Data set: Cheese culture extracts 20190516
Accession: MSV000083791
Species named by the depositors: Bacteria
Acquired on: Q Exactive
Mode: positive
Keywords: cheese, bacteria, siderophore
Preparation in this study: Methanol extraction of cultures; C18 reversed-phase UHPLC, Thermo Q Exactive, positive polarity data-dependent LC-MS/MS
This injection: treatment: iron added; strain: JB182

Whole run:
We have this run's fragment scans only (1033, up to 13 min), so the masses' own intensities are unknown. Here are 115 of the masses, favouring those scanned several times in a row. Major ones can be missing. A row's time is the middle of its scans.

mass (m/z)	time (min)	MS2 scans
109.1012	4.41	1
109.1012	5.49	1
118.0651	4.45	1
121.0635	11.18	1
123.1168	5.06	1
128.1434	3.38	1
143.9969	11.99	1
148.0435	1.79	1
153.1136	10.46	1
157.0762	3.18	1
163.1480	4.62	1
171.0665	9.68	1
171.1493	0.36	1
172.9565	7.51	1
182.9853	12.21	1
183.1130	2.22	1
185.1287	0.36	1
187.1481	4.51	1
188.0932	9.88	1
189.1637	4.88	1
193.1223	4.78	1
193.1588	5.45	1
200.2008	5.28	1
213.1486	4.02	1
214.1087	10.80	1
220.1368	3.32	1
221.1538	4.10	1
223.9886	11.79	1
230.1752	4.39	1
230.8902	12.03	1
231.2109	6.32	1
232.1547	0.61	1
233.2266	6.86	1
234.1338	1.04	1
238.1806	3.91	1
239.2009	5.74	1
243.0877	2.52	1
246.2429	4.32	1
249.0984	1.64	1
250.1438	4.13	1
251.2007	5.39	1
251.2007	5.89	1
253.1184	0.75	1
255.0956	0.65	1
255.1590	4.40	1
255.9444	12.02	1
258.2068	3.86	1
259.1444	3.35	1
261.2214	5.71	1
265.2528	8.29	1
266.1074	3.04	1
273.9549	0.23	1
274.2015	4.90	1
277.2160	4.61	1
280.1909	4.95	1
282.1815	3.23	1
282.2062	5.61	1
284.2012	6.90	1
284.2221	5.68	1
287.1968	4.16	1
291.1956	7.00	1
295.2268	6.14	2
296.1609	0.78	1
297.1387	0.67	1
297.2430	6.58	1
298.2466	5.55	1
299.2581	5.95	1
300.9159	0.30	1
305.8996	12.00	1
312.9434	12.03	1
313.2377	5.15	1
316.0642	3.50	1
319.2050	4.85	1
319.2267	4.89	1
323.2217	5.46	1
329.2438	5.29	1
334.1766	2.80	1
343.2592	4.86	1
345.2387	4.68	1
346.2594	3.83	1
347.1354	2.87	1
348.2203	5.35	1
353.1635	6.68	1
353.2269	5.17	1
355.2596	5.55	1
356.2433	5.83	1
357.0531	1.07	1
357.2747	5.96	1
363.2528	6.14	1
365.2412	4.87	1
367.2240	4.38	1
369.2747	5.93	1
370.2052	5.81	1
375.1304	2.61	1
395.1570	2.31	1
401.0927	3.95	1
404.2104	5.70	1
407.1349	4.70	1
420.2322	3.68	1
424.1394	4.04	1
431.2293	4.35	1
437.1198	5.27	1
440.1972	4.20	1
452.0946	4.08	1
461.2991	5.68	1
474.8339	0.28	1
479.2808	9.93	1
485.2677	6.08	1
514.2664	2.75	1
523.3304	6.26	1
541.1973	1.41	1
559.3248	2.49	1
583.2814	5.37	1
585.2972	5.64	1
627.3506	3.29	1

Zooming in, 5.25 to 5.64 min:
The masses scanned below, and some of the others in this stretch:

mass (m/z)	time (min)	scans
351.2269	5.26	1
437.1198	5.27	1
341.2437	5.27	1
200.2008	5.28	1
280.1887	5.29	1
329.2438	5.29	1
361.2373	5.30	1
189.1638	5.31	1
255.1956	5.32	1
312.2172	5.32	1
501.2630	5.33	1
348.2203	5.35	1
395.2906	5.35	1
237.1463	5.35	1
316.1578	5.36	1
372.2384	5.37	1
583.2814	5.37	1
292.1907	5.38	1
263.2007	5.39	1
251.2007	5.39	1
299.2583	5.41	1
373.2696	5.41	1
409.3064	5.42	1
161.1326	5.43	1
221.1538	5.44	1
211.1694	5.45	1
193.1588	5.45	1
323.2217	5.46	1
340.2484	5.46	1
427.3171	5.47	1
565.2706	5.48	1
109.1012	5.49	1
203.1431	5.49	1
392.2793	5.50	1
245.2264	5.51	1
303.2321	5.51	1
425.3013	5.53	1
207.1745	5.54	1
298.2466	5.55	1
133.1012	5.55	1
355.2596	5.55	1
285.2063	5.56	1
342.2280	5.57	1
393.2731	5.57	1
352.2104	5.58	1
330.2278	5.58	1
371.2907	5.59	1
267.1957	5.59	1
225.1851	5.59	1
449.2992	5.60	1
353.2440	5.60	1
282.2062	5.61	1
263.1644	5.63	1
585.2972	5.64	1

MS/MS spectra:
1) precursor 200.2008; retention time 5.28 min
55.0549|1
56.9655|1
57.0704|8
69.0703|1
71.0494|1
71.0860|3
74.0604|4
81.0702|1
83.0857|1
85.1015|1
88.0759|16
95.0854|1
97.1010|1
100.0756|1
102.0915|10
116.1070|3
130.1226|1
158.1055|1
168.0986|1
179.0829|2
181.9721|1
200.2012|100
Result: Likely formula C12H25NO ([M+H]+, ion C12H26NO+). Likely class: Fatty Acyls.
Chance of each structure for C12H25NO [M+H]+:
  Dodecanamide, CCCCCCCCCCCC(N)=O (60%)
  not listed (40%)
Annotated peaks:
  55.0549: C4H7+
  57.0704: C4H9+
  69.0703: C5H9+
  71.0494: C4H7O+
  71.0860: C5H11+
  74.0604: C3H8NO+
  83.0857: C6H11+
  85.1015: C6H13+
  88.0759: C4H10NO+
  95.0854: C7H11+
  100.0756: C5H10NO+
  102.0915: C5H12NO+
  116.1070: C6H14NO+
  130.1226: C7H16NO+
  200.2012: C12H26NO+ precursor

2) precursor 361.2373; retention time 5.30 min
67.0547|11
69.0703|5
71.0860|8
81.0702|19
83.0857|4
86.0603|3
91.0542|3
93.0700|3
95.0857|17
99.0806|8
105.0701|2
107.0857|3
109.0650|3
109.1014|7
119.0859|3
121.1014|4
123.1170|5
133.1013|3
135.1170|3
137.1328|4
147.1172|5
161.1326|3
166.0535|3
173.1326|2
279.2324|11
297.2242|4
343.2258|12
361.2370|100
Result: Ion formula C22H33O4+; adduct and structure open.
Annotated peaks:
  67.0547: C5H7+
  69.0703: C5H9+
  71.0860: C5H11+
  81.0702: C6H9+
  83.0857: C6H11+
  91.0542: C7H7+
  93.0700: C7H9+
  95.0857: C7H11+
  99.0806: C6H11O+
  105.0701: C8H9+
  107.0857: C8H11+
  109.0650: C7H9O+
  109.1014: C8H13+
  119.0859: C9H11+
  121.1014: C9H13+
  123.1170: C9H15+
  133.1013: C10H13+
  135.1170: C10H15+
  137.1328: C10H17+
  147.1172: C11H15+
  161.1326: C12H17+
  173.1326: C13H17+
  279.2324: C18H31O2+
  361.2370: C22H33O4+ precursor

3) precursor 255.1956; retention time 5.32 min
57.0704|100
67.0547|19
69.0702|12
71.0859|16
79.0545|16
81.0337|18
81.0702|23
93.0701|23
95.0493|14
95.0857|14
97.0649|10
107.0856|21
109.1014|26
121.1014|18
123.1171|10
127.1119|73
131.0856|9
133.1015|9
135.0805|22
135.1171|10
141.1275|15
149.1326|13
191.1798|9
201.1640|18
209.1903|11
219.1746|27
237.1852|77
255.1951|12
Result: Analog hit: 8-hydroxy-8-(3-octyloxiran-2-yl)octanoic acid | CCCCCCCCC1OC1C(O)CCCCCCC(=O)O | [M+H-H2O]+ | delta -42.0470 | -C3H6. That gives C15H27O3+. The formula is firmer than the structure.
Annotated peaks:
  57.0704: C4H9+
  67.0547: C5H7+
  69.0702: C5H9+
  71.0859: C5H11+
  79.0545: C6H7+
  81.0337: C5H5O+
  81.0702: C6H9+
  93.0701: C7H9+
  95.0857: C7H11+
  97.0649: C6H9O+
  107.0856: C8H11+
  109.1014: C8H13+
  121.1014: C9H13+
  123.1171: C9H15+
  131.0856: C10H11+
  135.1171: C10H15+
  141.1275: C9H17O+
  149.1326: C11H17+
  191.1798: C14H23+
  201.1640: C15H21+
  209.1903: C14H25O+
  219.1746: C15H23O+
  237.1852: C15H25O2+
  255.1951: C15H27O3+ precursor

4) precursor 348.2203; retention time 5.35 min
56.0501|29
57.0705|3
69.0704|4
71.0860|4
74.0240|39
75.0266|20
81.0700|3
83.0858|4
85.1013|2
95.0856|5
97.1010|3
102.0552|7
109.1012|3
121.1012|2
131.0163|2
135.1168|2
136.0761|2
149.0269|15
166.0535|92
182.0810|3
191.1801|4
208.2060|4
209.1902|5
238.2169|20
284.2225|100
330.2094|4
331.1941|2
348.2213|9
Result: Likely formula C17H33NO4S ([M+H]+, ion C17H34NO4S+). Likely class: Carboxylic acids and derivatives.
Annotated peaks:
  56.0501: C3H6N+
  71.0860: C5H11+
  74.0240: C2H4NO2+
  75.0266: C3H7S+
  95.0856: C7H11+
  102.0552: C4H8NO2+
  149.0269: C5H9O3S+
  166.0535: C5H12NO3S+
  191.1801: C14H23+
  209.1902: C14H25O+
  238.2169: C15H28NO+
  284.2225: C16H30NO3+
  348.2213: C17H34NO4S+ precursor

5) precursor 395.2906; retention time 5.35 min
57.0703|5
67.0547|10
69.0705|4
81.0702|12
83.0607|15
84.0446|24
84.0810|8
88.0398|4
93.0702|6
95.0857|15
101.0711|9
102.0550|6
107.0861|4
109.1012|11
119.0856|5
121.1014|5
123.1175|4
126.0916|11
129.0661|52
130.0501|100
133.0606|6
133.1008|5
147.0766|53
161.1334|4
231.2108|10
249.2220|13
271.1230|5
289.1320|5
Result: Likely formula C22H38N2O4 ([M+H]+, ion C22H39N2O4+).
Annotated peaks:
  57.0703: C4H9+
  67.0547: C5H7+
  69.0705: C5H9+
  81.0702: C6H9+
  83.0607: C4H7N2+
  84.0446: C4H6NO+
  84.0810: C5H10N+
  88.0398: C3H6NO2+
  93.0702: C7H9+
  95.0857: C7H11+
  101.0711: C4H9N2O+
  102.0550: C4H8NO2+
  109.1012: C8H13+
  119.0856: C9H11+
  121.1014: C9H13+
  123.1175: C9H15+
  126.0916: C7H12NO+
  129.0661: C5H9N2O2+
  130.0501: C5H8NO3+
  133.0606: C4H9N2O3+
  133.1008: C10H13+
  147.0766: C5H11N2O3+
  231.2108: C17H27+
  249.2220: C17H29O+

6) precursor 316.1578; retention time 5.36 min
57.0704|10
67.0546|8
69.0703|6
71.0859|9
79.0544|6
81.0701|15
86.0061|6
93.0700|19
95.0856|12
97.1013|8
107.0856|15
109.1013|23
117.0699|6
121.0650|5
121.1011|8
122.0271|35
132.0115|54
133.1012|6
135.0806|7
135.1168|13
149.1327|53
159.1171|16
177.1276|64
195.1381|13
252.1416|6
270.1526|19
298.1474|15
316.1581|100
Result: Ion formula C15H26NO4S+; adduct and structure open. Likely class: Carboxylic acids and derivatives.
Annotated peaks:
  57.0704: C4H9+
  67.0546: C5H7+
  69.0703: C5H9+
  71.0859: C5H11+
  79.0544: C6H7+
  81.0701: C6H9+
  86.0061: C3H4NS+
  93.0700: C7H9+
  95.0856: C7H11+
  97.1013: C7H13+
  107.0856: C8H11+
  109.1013: C8H13+
  117.0699: C9H9+
  121.0650: C8H9O+
  121.1011: C9H13+
  122.0271: C3H8NO2S+
  132.0115: C4H6NO2S+
  133.1012: C10H13+
  135.0806: C9H11O+
  135.1168: C10H15+
  149.1327: C11H17+
  159.1171: C12H15+
  177.1276: C12H17O+
  195.1381: C12H19O2+
  252.1416: C14H22NOS+
  270.1526: C14H24NO2S+
  298.1474: C15H24NO3S+
  316.1581: C15H26NO4S+ precursor

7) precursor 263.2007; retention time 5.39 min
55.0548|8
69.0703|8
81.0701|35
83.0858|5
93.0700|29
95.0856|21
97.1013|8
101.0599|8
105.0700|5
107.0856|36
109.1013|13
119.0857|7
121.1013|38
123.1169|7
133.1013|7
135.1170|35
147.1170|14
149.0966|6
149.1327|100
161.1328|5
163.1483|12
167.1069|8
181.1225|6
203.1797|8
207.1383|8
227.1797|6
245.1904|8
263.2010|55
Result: Ion formula C17H27O2+; adduct and structure open.
Annotated peaks:
  55.0548: C4H7+
  69.0703: C5H9+
  81.0701: C6H9+
  83.0858: C6H11+
  93.0700: C7H9+
  95.0856: C7H11+
  97.1013: C7H13+
  101.0599: C5H9O2+
  105.0700: C8H9+
  107.0856: C8H11+
  109.1013: C8H13+
  119.0857: C9H11+
  121.1013: C9H13+
  123.1169: C9H15+
  133.1013: C10H13+
  135.1170: C10H15+
  147.1170: C11H15+
  149.0966: C10H13O+
  149.1327: C11H17+
  161.1328: C12H17+
  163.1483: C12H19+
  167.1069: C10H15O2+
  181.1225: C11H17O2+
  203.1797: C15H23+
  207.1383: C13H19O2+
  227.1797: C17H23+
  245.1904: C17H25O+
  263.2010: C17H27O2+ precursor

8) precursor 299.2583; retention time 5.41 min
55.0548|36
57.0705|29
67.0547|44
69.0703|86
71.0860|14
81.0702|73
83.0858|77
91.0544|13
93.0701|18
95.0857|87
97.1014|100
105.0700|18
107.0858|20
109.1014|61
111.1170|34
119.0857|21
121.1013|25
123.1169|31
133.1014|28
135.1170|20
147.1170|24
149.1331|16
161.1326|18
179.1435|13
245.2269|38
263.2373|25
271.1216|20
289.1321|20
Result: Ion formula C18H35O3+; adduct and structure open.
Annotated peaks:
  55.0548: C4H7+
  57.0705: C4H9+
  67.0547: C5H7+
  69.0703: C5H9+
  71.0860: C5H11+
  81.0702: C6H9+
  83.0858: C6H11+
  91.0544: C7H7+
  93.0701: C7H9+
  95.0857: C7H11+
  97.1014: C7H13+
  105.0700: C8H9+
  107.0858: C8H11+
  109.1014: C8H13+
  111.1170: C8H15+
  119.0857: C9H11+
  121.1013: C9H13+
  123.1169: C9H15+
  133.1014: C10H13+
  135.1170: C10H15+
  147.1170: C11H15+
  149.1331: C11H17+
  161.1326: C12H17+
  245.2269: C18H29+
  263.2373: C18H31O+

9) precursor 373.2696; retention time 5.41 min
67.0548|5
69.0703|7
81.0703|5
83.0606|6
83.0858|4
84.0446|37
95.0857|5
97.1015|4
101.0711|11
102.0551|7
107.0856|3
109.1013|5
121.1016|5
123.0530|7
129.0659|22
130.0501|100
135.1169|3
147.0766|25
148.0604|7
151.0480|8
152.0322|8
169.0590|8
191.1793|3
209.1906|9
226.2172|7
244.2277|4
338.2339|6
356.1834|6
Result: Likely formula C19H36N2O5 ([M+H]+, ion C19H37N2O5+).
Chance of each structure for C19H36N2O5 [M+H]+:
  3-hydroxytetradecanoyl glutamine, CCCCCCCCCCCC(O)CC(=O)NC(CCC(N)=O)C(=O)O (in silico) (12%)
  not listed (88%)
Annotated peaks:
  67.0548: C5H7+
  69.0703: C5H9+
  81.0703: C6H9+
  83.0606: C4H7N2+
  83.0858: C6H11+
  84.0446: C4H6NO+
  95.0857: C7H11+
  97.1015: C7H13+
  101.0711: C4H9N2O+
  102.0551: C4H8NO2+
  109.1013: C8H13+
  121.1016: C9H13+
  129.0659: C5H9N2O2+
  130.0501: C5H8NO3+
  147.0766: C5H11N2O3+
  148.0604: C5H10NO4+
  209.1906: C14H25O+
  226.2172: C14H28NO+
  244.2277: C14H30NO2+
  338.2339: C19H32NO4+

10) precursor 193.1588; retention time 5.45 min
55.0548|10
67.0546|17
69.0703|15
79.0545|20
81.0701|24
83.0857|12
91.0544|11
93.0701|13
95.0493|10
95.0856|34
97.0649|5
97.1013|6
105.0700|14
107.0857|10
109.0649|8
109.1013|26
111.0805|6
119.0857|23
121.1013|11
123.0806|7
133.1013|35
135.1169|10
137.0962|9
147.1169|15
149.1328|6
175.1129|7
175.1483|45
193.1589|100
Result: Ion formula C13H21O+; adduct and structure open.
Annotated peaks:
  55.0548: C4H7+
  67.0546: C5H7+
  69.0703: C5H9+
  79.0545: C6H7+
  81.0701: C6H9+
  83.0857: C6H11+
  91.0544: C7H7+
  93.0701: C7H9+
  95.0493: C6H7O+
  95.0856: C7H11+
  97.0649: C6H9O+
  97.1013: C7H13+
  105.0700: C8H9+
  107.0857: C8H11+
  109.0649: C7H9O+
  109.1013: C8H13+
  111.0805: C7H11O+
  119.0857: C9H11+
  121.1013: C9H13+
  123.0806: C8H11O+
  133.1013: C10H13+
  135.1169: C10H15+
  137.0962: C9H13O+
  147.1169: C11H15+
  149.1328: C11H17+
  175.1483: C13H19+
  193.1589: C13H21O+ precursor

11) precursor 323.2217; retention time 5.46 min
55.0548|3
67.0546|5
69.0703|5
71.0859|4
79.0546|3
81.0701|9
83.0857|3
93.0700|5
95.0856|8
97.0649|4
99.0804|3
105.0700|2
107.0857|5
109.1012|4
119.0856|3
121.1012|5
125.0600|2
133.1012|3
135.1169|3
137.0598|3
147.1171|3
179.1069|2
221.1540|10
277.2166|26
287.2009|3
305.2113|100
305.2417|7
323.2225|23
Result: Ion formula C19H31O4+; adduct and structure open.
Annotated peaks:
  67.0546: C5H7+
  69.0703: C5H9+
  81.0701: C6H9+
  93.0700: C7H9+
  95.0856: C7H11+
  107.0857: C8H11+
  121.1012: C9H13+
  221.1540: C14H21O2+
  277.2166: C18H29O2+
  305.2113: C19H29O3+
  323.2225: C19H31O4+ precursor

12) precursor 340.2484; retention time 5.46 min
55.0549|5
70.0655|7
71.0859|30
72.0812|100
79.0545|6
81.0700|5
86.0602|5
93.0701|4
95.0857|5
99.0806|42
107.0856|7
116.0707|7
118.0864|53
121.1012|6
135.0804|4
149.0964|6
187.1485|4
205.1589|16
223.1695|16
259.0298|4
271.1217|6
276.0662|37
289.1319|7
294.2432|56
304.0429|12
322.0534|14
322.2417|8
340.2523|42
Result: Likely formula C19H33NO4 ([M+H]+, ion C19H34NO4+).
Annotated peaks:
  55.0549: C4H7+
  70.0655: C4H8N+
  71.0859: C5H11+
  72.0812: C4H10N+
  79.0545: C6H7+
  81.0700: C6H9+
  86.0602: C4H8NO+
  93.0701: C7H9+
  95.0857: C7H11+
  99.0806: C6H11O+
  107.0856: C8H11+
  116.0707: C5H10NO2+
  118.0864: C5H12NO2+
  121.1012: C9H13+
  135.0804: C9H11O+
  149.0964: C10H13O+
  205.1589: C14H21O+
  223.1695: C14H23O2+
  294.2432: C18H32NO2+
  340.2523: C19H34NO4+ precursor

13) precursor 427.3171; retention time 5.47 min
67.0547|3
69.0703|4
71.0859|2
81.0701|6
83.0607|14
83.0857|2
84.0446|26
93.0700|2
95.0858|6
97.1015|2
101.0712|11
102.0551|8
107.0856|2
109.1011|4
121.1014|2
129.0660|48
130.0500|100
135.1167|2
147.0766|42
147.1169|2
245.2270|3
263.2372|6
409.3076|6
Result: Likely formula C23H42N2O5 ([M+H]+, ion C23H43N2O5+). Likely class: Carboxylic acids and derivatives.
Annotated peaks:
  81.0701: C6H9+
  83.0607: C4H7N2+
  84.0446: C4H6NO+
  95.0858: C7H11+
  101.0712: C4H9N2O+
  102.0551: C4H8NO2+
  109.1011: C8H13+
  129.0660: C5H9N2O2+
  130.0500: C5H8NO3+
  147.0766: C5H11N2O3+
  263.2372: C18H31O+
  409.3076: C23H41N2O4+

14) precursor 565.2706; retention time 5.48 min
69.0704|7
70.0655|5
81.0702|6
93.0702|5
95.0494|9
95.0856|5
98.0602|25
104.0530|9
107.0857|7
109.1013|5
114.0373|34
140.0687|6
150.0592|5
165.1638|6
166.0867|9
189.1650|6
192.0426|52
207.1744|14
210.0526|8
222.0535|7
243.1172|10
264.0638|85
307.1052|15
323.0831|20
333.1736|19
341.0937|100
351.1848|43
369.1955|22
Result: Small ions: 166.0867 C9H12NO2+, 165.1638 C12H21+, 109.1013 C8H13+, 107.0857 C8H11+, 98.0602 C5H8NO+, 95.0494 C6H7O+, 93.0702 C7H9+, 81.0702 C6H9+, 70.0655 C4H8N+, 69.0704 C5H9+. No formula scored well. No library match.

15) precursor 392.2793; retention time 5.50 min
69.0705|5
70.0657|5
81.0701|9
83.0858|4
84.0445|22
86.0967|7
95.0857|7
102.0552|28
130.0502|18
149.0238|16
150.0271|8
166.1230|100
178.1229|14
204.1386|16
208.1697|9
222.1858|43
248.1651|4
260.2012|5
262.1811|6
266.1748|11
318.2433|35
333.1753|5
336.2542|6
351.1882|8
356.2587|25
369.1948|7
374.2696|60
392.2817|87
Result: Ion formula C23H38NO4+; adduct and structure open.
Annotated peaks:
  69.0705: C5H9+
  70.0657: C4H8N+
  81.0701: C6H9+
  83.0858: C6H11+
  84.0445: C4H6NO+
  86.0967: C5H12N+
  95.0857: C7H11+
  102.0552: C4H8NO2+
  130.0502: C5H8NO3+
  149.0238: C8H5O3+
  166.1230: C10H16NO+
  178.1229: C11H16NO+
  204.1386: C13H18NO+
  208.1697: C13H22NO+
  222.1858: C14H24NO+
  248.1651: C15H22NO2+
  260.2012: C17H26NO+
  262.1811: C16H24NO2+
  266.1748: C15H24NO3+
  318.2433: C20H32NO2+
  336.2542: C20H34NO3+
  356.2587: C23H34NO2+
  374.2696: C23H36NO3+
  392.2817: C23H38NO4+ precursor

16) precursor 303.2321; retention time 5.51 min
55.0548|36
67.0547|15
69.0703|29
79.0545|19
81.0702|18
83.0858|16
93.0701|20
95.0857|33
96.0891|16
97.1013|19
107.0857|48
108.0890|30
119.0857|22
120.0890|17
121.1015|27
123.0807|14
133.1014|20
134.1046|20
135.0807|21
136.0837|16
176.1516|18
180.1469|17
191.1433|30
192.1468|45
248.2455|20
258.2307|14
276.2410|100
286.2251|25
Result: Ion formula C20H31O2+; adduct and structure open.
Annotated peaks:
  55.0548: C4H7+
  67.0547: C5H7+
  69.0703: C5H9+
  79.0545: C6H7+
  81.0702: C6H9+
  83.0858: C6H11+
  93.0701: C7H9+
  95.0857: C7H11+
  97.1013: C7H13+
  107.0857: C8H11+
  119.0857: C9H11+
  121.1015: C9H13+
  123.0807: C8H11O+
  133.1014: C10H13+
  135.0807: C9H11O+
  191.1433: C13H19O+

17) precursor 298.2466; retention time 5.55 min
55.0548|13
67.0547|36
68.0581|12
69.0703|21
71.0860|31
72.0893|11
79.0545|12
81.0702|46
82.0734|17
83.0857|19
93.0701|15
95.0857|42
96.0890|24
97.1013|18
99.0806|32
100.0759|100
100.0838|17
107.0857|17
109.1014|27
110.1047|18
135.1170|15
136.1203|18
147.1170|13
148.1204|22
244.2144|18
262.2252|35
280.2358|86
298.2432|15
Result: Precursor loses H2O to 280.2358, 2 H2O to 262.2252, 3 H2O to 244.2144. Small ions: 97.1013 C7H13+, 95.0857 C7H11+, 93.0701 C7H9+, 83.0857 C6H11+, 81.0702 C6H9+, 79.0545 C6H7+, 71.0860 C5H11+, 69.0703 C5H9+, 67.0547 C5H7+, 55.0548 C4H7+. No formula scored well. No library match.

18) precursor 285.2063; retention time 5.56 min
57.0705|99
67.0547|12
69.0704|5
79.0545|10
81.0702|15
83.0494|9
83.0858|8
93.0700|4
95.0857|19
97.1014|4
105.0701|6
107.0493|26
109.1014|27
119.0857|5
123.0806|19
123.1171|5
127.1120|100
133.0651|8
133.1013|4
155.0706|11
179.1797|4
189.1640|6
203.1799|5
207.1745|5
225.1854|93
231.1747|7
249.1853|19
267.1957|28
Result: Ion formula C16H29O4+; adduct and structure open.
Annotated peaks:
  57.0705: C4H9+
  67.0547: C5H7+
  69.0704: C5H9+
  79.0545: C6H7+
  81.0702: C6H9+
  83.0494: C5H7O+
  83.0858: C6H11+
  95.0857: C7H11+
  105.0701: C8H9+
  107.0493: C7H7O+
  109.1014: C8H13+
  119.0857: C9H11+
  123.0806: C8H11O+
  123.1171: C9H15+
  127.1120: C8H15O+
  133.0651: C9H9O+
  155.0706: C8H11O3+
  189.1640: C14H21+
  203.1799: C15H23+
  207.1745: C14H23O+
  225.1854: C14H25O2+
  231.1747: C16H23O+
  249.1853: C16H25O2+
  267.1957: C16H27O3+

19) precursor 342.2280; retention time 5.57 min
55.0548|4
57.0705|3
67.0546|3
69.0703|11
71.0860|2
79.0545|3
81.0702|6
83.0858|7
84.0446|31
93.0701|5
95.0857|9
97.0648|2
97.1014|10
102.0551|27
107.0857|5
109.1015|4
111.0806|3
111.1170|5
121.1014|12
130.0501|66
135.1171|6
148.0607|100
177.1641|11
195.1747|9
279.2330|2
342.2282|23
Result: Ion formula C18H32NO5+; adduct and structure open. Likely class: Carboxylic acids and derivatives.
Annotated peaks:
  55.0548: C4H7+
  69.0703: C5H9+
  81.0702: C6H9+
  83.0858: C6H11+
  84.0446: C4H6NO+
  93.0701: C7H9+
  95.0857: C7H11+
  97.1014: C7H13+
  102.0551: C4H8NO2+
  107.0857: C8H11+
  111.1170: C8H15+
  121.1014: C9H13+
  130.0501: C5H8NO3+
  135.1171: C10H15+
  148.0607: C5H10NO4+
  177.1641: C13H21+
  195.1747: C13H23O+
  342.2282: C18H32NO5+ precursor

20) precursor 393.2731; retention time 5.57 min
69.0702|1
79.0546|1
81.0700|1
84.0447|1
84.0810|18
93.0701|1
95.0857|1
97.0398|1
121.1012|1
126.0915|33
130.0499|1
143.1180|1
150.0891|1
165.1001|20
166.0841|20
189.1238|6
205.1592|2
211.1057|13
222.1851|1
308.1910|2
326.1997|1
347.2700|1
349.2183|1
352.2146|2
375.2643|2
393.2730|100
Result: Likely formula C20H38N2O4 ([M+Na]+, ion C20H38N2NaO4+).
Chance of each structure for C20H38N2O4 [M+Na]+:
  CCCCCCCCCCCC(=O)NC(CCCCNC(C)=O)C(=O)O (in silico) (21%)
  not listed (79%)
Annotated peaks:
  84.0810: C5H10N+
  126.0915: C7H12NO+
  165.1001: C7H14N2NaO+
  166.0841: C7H13NNaO2+
  189.1238: C8H17N2O3+
  205.1592: C14H21O+
  211.1057: C8H16N2NaO3+
  393.2730: C20H38N2NaO4+ precursor

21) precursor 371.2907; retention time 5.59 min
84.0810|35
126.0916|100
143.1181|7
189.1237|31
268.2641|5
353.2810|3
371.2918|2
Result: Appears at about the same time as scan 20, and the two masses fit one molecule, C20H38N2O4, as [M+Na]+ there and [M+H]+ here. The ion is then C20H39N2O4+.
Chance of each structure for C20H38N2O4 [M+H]+:
  2-acetamido-6-(dodecanoylamino)hexanoic acid, CCCCCCCCCCCC(=O)NCCCCC(NC(C)=O)C(=O)O (35%)
  CCCCCCCCCCCC(=O)NC(CCCCNC(C)=O)C(=O)O (in silico) (15%)
  not listed (50%)
Annotated peaks:
  84.0810: C5H10N+
  126.0916: C7H12NO+
  143.1181: C7H15N2O+
  189.1237: C8H17N2O3+
  268.2641: C17H34NO+
  371.2918: C20H39N2O4+ precursor

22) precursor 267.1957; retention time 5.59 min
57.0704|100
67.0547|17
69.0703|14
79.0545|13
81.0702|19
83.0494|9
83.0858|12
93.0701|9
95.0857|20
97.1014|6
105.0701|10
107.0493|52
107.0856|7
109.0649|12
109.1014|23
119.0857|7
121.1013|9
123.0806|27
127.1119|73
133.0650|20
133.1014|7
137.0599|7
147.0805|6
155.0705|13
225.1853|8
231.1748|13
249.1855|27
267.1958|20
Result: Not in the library, but it fragments like Koninginin A (CCCCCCC1OC23OC1CCC2C(O)CCC3O) offset by -18.0106 = -H2O. That gives C16H27O3+. The scaffold is a hypothesis.
Annotated peaks:
  57.0704: C4H9+
  67.0547: C5H7+
  69.0703: C5H9+
  79.0545: C6H7+
  81.0702: C6H9+
  93.0701: C7H9+
  95.0857: C7H11+
  105.0701: C8H9+
  107.0493: C7H7O+
  107.0856: C8H11+
  109.0649: C7H9O+
  109.1014: C8H13+
  119.0857: C9H11+
  123.0806: C8H11O+
  127.1119: C8H15O+
  133.0650: C9H9O+
  133.1014: C10H13+
  231.1748: C16H23O+
  249.1855: C16H25O2+
  267.1958: C16H27O3+ precursor

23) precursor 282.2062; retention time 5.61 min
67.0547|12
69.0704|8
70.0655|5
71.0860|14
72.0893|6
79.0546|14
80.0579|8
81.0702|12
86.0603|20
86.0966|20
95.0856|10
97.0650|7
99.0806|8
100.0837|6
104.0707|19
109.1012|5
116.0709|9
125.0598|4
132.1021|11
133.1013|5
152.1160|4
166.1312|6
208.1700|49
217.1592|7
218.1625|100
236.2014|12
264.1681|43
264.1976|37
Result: Best ion formula, uncertain: C16H28NO3+.
Annotated peaks:
  67.0547: C5H7+
  69.0704: C5H9+
  70.0655: C4H8N+
  71.0860: C5H11+
  79.0546: C6H7+
  81.0702: C6H9+
  86.0603: C4H8NO+
  86.0966: C5H12N+
  95.0856: C7H11+
  97.0650: C6H9O+
  99.0806: C6H11O+
  104.0707: C4H10NO2+
  109.1012: C8H13+
  116.0709: C5H10NO2+
  125.0598: C7H9O2+
  132.1021: C6H14NO2+
  133.1013: C10H13+
  208.1700: C13H22NO+
  217.1592: C15H21O+
  236.2014: C15H26NO+

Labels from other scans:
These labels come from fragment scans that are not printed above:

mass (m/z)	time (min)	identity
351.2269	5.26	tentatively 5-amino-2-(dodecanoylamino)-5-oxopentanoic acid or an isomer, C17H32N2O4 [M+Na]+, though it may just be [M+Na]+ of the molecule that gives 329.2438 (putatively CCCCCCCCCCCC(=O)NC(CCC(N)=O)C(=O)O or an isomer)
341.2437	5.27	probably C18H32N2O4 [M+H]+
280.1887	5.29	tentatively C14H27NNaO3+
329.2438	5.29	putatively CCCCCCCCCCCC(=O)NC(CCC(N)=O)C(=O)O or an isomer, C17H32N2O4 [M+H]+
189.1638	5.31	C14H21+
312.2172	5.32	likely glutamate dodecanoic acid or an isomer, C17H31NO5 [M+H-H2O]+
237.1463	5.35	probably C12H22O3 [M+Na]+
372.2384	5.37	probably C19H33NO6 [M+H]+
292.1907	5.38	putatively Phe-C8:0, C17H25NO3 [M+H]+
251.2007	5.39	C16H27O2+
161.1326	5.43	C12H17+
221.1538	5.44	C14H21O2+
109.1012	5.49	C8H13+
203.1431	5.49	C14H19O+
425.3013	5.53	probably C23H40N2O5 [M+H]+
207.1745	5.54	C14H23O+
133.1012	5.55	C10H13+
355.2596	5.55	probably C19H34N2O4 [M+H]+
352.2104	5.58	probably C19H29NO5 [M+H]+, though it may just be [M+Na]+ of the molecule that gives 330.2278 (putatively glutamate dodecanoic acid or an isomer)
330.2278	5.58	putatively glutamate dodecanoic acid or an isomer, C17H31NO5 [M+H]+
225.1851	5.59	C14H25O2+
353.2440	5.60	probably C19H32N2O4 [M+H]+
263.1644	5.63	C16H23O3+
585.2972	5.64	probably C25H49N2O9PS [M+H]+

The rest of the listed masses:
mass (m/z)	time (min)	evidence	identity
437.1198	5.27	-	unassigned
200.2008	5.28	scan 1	probably C12H25NO [M+H]+
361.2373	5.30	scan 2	C22H33O4+
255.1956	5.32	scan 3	C15H27O3+
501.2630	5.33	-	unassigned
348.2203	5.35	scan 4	probably C17H33NO4S [M+H]+
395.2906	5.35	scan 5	probably C22H38N2O4 [M+H]+
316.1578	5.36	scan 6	C15H26NO4S+
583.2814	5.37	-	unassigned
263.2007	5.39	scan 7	C17H27O2+
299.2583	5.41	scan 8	C18H35O3+
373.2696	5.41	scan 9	probably C19H36N2O5 [M+H]+
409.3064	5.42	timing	probably [M+H-H2O]+ of the molecule that gives 427.3171 (C23H42N2O5)
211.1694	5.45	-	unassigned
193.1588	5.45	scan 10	C13H21O+
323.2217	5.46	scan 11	C19H31O4+
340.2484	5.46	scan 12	probably C19H33NO4 [M+H]+
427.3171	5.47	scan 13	probably C23H42N2O5 [M+H]+
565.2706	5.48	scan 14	unassigned
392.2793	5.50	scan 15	C23H38NO4+
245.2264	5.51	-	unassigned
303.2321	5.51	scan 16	C20H31O2+
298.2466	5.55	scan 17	unassigned
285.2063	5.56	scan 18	C16H29O4+
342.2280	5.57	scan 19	C18H32NO5+
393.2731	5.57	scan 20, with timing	probably [M+Na]+ of the molecule that gives 371.2907 (C20H38N2O4)
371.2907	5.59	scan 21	probably C20H38N2O4 [M+H]+
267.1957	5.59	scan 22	C16H27O3+
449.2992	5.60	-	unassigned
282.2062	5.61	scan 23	tentatively C16H28NO3+

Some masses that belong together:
- At 5.47 min, 2 masses probably come from one molecule, C23H42N2O5: 427.3171 [M+H]+ and 409.3064 [M+H-H2O]+.
- At 5.59 min, 2 masses probably come from one molecule, C20H38N2O4: 371.2907 [M+H]+ and 393.2731 [M+Na]+.